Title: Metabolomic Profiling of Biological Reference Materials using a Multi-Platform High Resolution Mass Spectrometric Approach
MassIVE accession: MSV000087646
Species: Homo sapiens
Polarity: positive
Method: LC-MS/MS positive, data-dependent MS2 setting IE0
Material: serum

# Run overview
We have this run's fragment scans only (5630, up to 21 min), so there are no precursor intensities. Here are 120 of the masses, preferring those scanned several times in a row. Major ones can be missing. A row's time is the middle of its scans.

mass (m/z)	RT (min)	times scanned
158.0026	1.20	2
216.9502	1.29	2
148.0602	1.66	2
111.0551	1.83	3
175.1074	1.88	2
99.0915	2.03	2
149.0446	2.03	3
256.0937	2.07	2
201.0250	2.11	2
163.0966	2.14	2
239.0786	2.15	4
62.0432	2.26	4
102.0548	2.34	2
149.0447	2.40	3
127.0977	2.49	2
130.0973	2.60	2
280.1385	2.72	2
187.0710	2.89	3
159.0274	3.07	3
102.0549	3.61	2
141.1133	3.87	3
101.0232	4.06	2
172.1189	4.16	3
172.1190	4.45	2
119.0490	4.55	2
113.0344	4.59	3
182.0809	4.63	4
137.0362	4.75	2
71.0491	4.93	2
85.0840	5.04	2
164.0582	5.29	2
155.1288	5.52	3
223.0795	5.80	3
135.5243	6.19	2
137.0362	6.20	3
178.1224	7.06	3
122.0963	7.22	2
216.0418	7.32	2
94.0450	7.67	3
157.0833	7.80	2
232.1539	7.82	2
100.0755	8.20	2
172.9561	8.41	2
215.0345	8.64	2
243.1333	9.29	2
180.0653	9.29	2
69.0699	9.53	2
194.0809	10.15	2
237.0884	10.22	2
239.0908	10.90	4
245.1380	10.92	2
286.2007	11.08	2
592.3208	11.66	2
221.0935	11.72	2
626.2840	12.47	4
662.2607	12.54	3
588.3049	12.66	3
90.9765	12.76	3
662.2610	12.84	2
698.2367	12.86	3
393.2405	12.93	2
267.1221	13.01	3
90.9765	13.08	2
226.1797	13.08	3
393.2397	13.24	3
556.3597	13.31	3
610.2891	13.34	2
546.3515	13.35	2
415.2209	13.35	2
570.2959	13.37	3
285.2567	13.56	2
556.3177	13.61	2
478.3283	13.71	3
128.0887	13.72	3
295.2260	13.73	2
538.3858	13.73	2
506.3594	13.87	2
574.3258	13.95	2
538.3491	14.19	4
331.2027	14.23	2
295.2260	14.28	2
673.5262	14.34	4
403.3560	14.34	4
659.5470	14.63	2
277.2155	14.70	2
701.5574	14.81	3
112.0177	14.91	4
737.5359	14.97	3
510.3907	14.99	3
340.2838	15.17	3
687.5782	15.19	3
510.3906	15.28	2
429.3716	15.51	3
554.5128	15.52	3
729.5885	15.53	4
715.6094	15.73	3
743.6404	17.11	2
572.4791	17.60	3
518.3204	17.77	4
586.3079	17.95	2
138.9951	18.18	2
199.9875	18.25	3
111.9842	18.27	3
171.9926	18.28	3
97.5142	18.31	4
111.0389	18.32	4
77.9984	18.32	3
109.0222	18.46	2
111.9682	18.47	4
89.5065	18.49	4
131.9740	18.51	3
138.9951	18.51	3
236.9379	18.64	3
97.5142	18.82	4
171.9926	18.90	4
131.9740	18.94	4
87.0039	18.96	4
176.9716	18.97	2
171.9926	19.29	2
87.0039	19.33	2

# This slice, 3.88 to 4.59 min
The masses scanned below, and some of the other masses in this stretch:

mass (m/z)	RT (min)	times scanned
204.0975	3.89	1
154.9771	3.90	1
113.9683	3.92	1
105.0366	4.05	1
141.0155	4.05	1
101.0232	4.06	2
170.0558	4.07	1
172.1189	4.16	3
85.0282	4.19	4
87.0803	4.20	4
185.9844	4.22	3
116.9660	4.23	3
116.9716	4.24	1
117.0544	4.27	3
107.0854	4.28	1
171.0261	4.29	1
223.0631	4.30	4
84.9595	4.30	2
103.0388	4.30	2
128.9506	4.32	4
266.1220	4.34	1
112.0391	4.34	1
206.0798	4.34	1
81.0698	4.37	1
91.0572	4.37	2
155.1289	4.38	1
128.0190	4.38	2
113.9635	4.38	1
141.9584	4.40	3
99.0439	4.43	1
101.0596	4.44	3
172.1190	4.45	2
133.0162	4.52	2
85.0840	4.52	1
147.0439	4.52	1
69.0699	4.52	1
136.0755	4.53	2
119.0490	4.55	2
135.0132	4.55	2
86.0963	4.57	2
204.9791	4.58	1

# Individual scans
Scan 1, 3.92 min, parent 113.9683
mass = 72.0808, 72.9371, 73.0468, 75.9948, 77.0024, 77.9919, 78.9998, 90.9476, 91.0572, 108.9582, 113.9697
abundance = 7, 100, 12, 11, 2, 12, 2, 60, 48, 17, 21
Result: Mass differences fit HCl to 77.9919.

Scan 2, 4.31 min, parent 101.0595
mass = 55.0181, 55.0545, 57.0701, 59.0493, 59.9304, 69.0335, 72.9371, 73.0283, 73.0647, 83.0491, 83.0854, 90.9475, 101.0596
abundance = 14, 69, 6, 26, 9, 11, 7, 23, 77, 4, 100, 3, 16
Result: C5H9O2+; most likely C5H8O2 as [M+H]+. No structure assigned.
Assigned peaks: m/z 101.0596 C5H9O2+ (precursor); m/z 73.0647 C4H9O+ (loss of CO); m/z 73.0283 C3H5O2+ (loss of C2H4); m/z 69.0335 C4H5O+ (loss of CH4O); m/z 59.0493 C3H7O+ (loss of C2H2O); m/z 57.0701 C4H9+ (loss of CO2); m/z 55.0545 C4H7+ (loss of CH2O2); m/z 55.0181 C3H3O+ (loss of C2H6O)
Candidates for C5H8O2 [M+H]+, with the chance of each: Methyl methacrylate, C=C(C)C(=O)OC 26%; Tiglic acid, CC=C(C)C(=O)O 5%; not listed 69%

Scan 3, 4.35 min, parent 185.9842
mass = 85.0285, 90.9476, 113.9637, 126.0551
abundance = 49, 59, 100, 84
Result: Probably not a sample metabolite as such: iron adduct ion, FeC5H8NO3+. This scan alone may not settle the call.

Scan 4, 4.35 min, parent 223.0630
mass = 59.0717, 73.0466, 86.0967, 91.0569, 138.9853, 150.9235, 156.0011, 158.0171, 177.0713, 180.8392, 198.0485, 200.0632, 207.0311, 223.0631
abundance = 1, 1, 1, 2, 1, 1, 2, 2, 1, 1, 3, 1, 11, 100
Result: Likely siloxane background ion.

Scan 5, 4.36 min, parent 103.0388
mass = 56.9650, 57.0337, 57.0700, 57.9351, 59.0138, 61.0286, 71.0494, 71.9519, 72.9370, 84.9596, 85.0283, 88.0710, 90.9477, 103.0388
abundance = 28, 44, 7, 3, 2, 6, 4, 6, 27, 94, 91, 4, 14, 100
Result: C4H7O3+; most likely C4H6O3 as [M+H]+. No structure assigned.

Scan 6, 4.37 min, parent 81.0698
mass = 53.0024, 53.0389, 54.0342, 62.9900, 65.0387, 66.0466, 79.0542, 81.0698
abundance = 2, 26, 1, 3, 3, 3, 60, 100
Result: Ion formula C6H9+; adduct and structure open.

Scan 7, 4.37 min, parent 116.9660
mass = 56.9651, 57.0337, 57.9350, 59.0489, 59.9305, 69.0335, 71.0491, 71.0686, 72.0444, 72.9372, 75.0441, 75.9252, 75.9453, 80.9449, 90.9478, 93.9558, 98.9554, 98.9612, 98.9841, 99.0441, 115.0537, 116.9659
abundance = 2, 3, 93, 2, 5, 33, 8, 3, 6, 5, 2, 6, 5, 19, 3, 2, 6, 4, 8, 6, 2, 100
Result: Likely inorganic or metal-containing ion.

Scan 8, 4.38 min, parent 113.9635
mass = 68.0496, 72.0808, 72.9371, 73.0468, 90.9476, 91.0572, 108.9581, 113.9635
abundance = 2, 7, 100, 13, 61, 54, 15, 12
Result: Probably not a sample metabolite as such: iron adduct ion, FeC2H4NO+.

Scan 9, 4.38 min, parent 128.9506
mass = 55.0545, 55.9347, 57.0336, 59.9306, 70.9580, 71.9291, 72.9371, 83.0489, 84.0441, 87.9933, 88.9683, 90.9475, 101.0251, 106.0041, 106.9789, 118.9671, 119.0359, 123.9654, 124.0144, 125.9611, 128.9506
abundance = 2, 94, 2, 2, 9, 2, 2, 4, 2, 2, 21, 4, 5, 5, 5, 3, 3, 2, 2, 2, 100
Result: Likely inorganic or metal-containing ion.

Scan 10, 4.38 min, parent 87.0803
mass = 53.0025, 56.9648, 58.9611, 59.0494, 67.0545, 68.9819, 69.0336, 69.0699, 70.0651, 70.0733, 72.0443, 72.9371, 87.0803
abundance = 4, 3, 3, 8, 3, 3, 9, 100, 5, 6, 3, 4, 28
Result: C5H11O+; most likely C5H10O as [M+H]+. No structure assigned. This scan alone may not settle the call.
Assigned peaks: m/z 87.0803 C5H11O+ (precursor); m/z 69.0699 C5H9+ (loss of H2O); m/z 59.0494 C3H7O+ (loss of C2H4)
Candidates for C5H10O [M+H]+, with the chance of each: Cyclopentanol, OC1CCCC1 16%; Isoprenol, C=C(C)CCO 9%; 2-methyl-3-buten-2-ol, C=CC(C)(C)O 5%; Pentanal, CCCCC=O 4%; 4-penten-2-ol, C=CCC(C)O 3%; not listed 63%

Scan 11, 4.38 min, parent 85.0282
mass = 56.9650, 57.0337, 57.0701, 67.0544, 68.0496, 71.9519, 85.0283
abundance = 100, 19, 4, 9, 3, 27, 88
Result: C4H5O2+; most likely C4H4O2 as [M+H]+. No structure assigned.

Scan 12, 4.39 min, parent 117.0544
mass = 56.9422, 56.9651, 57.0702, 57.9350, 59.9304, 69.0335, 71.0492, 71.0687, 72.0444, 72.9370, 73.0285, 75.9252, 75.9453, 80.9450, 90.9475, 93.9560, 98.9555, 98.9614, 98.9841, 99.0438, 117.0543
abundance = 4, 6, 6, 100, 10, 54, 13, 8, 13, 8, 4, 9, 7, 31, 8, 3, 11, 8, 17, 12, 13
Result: C5H9O3+; most likely C5H8O3 as [M+H]+. No structure assigned.

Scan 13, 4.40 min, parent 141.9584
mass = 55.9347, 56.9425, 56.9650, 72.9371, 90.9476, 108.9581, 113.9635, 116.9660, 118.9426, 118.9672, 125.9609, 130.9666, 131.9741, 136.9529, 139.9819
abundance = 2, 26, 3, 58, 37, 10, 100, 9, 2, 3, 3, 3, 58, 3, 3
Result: Likely inorganic or metal-containing ion.

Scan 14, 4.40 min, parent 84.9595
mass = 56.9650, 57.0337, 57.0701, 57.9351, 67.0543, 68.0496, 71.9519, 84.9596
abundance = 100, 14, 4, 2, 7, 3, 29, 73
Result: Mass differences fit CO to 56.9650.

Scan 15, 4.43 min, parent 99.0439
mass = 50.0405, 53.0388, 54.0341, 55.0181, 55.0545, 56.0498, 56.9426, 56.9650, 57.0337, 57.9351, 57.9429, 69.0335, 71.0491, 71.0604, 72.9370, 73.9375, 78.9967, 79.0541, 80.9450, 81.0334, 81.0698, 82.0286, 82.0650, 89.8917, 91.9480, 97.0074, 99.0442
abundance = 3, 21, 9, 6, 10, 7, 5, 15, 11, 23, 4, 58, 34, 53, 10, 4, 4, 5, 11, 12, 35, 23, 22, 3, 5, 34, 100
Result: Ion formula C5H7O2+; adduct and structure open.

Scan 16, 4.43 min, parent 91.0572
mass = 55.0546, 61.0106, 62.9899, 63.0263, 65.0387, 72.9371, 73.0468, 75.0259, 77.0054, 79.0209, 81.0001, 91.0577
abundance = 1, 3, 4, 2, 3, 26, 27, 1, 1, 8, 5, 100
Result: Mass differences fit H2O to 73.0468.

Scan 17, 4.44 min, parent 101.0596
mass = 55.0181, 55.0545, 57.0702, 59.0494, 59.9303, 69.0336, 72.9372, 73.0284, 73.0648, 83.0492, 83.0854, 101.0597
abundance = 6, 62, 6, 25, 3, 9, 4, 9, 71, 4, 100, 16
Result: C5H9O2+; most likely C5H8O2 as [M+H]+. No structure assigned.
Assigned peaks: m/z 101.0597 C5H9O2+ (precursor); m/z 83.0492 C5H7O+ (loss of H2O); m/z 73.0648 C4H9O+ (loss of CO); m/z 73.0284 C3H5O2+ (loss of C2H4); m/z 69.0336 C4H5O+ (loss of CH4O); m/z 59.0494 C3H7O+ (loss of C2H2O); m/z 57.0702 C4H9+ (loss of CO2); m/z 55.0545 C4H7+ (loss of CH2O2); m/z 55.0181 C3H3O+ (loss of C2H6O)
Candidates for C5H8O2 [M+H]+, with the chance of each: Methyl methacrylate, C=C(C)C(=O)OC 26%; Tiglic acid, CC=C(C)C(=O)O 5%; not listed 69%

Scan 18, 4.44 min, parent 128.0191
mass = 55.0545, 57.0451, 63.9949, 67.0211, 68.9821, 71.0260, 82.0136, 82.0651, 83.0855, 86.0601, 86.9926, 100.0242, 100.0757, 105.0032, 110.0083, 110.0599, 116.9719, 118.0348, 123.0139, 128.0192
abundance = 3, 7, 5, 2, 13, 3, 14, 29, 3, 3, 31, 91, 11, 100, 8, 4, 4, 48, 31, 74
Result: Probably not a sample metabolite as such: magnesium adduct ion, MgC3H6NO3+.

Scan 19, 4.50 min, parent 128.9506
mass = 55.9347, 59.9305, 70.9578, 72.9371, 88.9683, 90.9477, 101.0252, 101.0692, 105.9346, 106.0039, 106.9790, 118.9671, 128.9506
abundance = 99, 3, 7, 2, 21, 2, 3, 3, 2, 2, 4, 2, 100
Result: Likely inorganic or metal-containing ion.

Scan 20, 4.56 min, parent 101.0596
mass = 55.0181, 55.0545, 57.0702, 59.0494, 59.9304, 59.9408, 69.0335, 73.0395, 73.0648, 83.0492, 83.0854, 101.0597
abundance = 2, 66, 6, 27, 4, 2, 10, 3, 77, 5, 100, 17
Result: C5H9O2+; most likely C5H8O2 as [M+H]+. No structure assigned.
Assigned peaks: m/z 101.0597 C5H9O2+ (precursor); m/z 83.0492 C5H7O+ (loss of H2O); m/z 73.0648 C4H9O+ (loss of CO); m/z 69.0335 C4H5O+ (loss of CH4O); m/z 59.0494 C3H7O+ (loss of C2H2O); m/z 57.0702 C4H9+ (loss of CO2); m/z 55.0545 C4H7+ (loss of CH2O2)
Candidates for C5H8O2 [M+H]+, with the chance of each: Methyl methacrylate, C=C(C)C(=O)OC 13%; Tiglic acid, CC=C(C)C(=O)O 5%; not listed 82%

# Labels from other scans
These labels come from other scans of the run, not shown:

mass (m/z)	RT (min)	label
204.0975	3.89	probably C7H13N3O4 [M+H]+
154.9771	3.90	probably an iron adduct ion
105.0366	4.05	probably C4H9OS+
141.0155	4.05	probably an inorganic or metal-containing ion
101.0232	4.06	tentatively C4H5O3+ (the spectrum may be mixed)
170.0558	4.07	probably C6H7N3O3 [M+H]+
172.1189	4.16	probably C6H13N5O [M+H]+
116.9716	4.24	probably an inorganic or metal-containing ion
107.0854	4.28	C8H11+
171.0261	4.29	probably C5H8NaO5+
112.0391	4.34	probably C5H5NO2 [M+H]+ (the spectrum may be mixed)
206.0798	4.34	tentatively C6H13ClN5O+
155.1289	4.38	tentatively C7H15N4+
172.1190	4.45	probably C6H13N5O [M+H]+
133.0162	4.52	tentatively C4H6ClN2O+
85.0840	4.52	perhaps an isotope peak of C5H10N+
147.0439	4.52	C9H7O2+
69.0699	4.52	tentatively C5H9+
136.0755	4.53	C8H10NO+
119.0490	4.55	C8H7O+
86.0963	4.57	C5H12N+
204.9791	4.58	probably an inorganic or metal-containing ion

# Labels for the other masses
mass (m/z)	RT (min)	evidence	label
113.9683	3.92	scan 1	unknown
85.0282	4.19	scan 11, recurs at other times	probably C4H4O2 [M+H]+ (perhaps background, or a peak's tail)
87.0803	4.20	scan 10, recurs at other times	probably C5H10O [M+H]+ (perhaps background, or a peak's tail)
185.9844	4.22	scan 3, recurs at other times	probably an iron adduct ion (perhaps background, or a peak's tail)
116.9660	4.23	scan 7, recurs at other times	probably an inorganic or metal-containing ion (perhaps background, or a peak's tail)
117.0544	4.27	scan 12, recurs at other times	probably C5H8O3 [M+H]+ (perhaps background, or a peak's tail)
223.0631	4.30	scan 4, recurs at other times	probably a siloxane background ion (perhaps background, or a peak's tail)
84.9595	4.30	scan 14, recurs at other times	unknown (perhaps background, or a peak's tail)
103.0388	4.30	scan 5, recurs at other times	probably C4H6O3 [M+H]+ (perhaps background, or a peak's tail)
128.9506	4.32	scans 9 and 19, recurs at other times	probably an inorganic or metal-containing ion (perhaps background, or a peak's tail)
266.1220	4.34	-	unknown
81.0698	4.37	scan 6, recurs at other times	probably C6H9+ (perhaps background, or a peak's tail)
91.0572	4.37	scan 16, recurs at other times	unknown (perhaps background, or a peak's tail)
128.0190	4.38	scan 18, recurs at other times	probably a magnesium adduct ion (perhaps background, or a peak's tail)
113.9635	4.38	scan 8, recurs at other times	probably an iron adduct ion (perhaps background, or a peak's tail)
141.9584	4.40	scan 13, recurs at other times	probably an inorganic or metal-containing ion (perhaps background, or a peak's tail)
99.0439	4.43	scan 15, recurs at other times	probably C5H7O2+ (perhaps background, or a peak's tail)
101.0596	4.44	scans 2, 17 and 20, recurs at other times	probably C5H8O2 [M+H]+ (perhaps background, or a peak's tail)
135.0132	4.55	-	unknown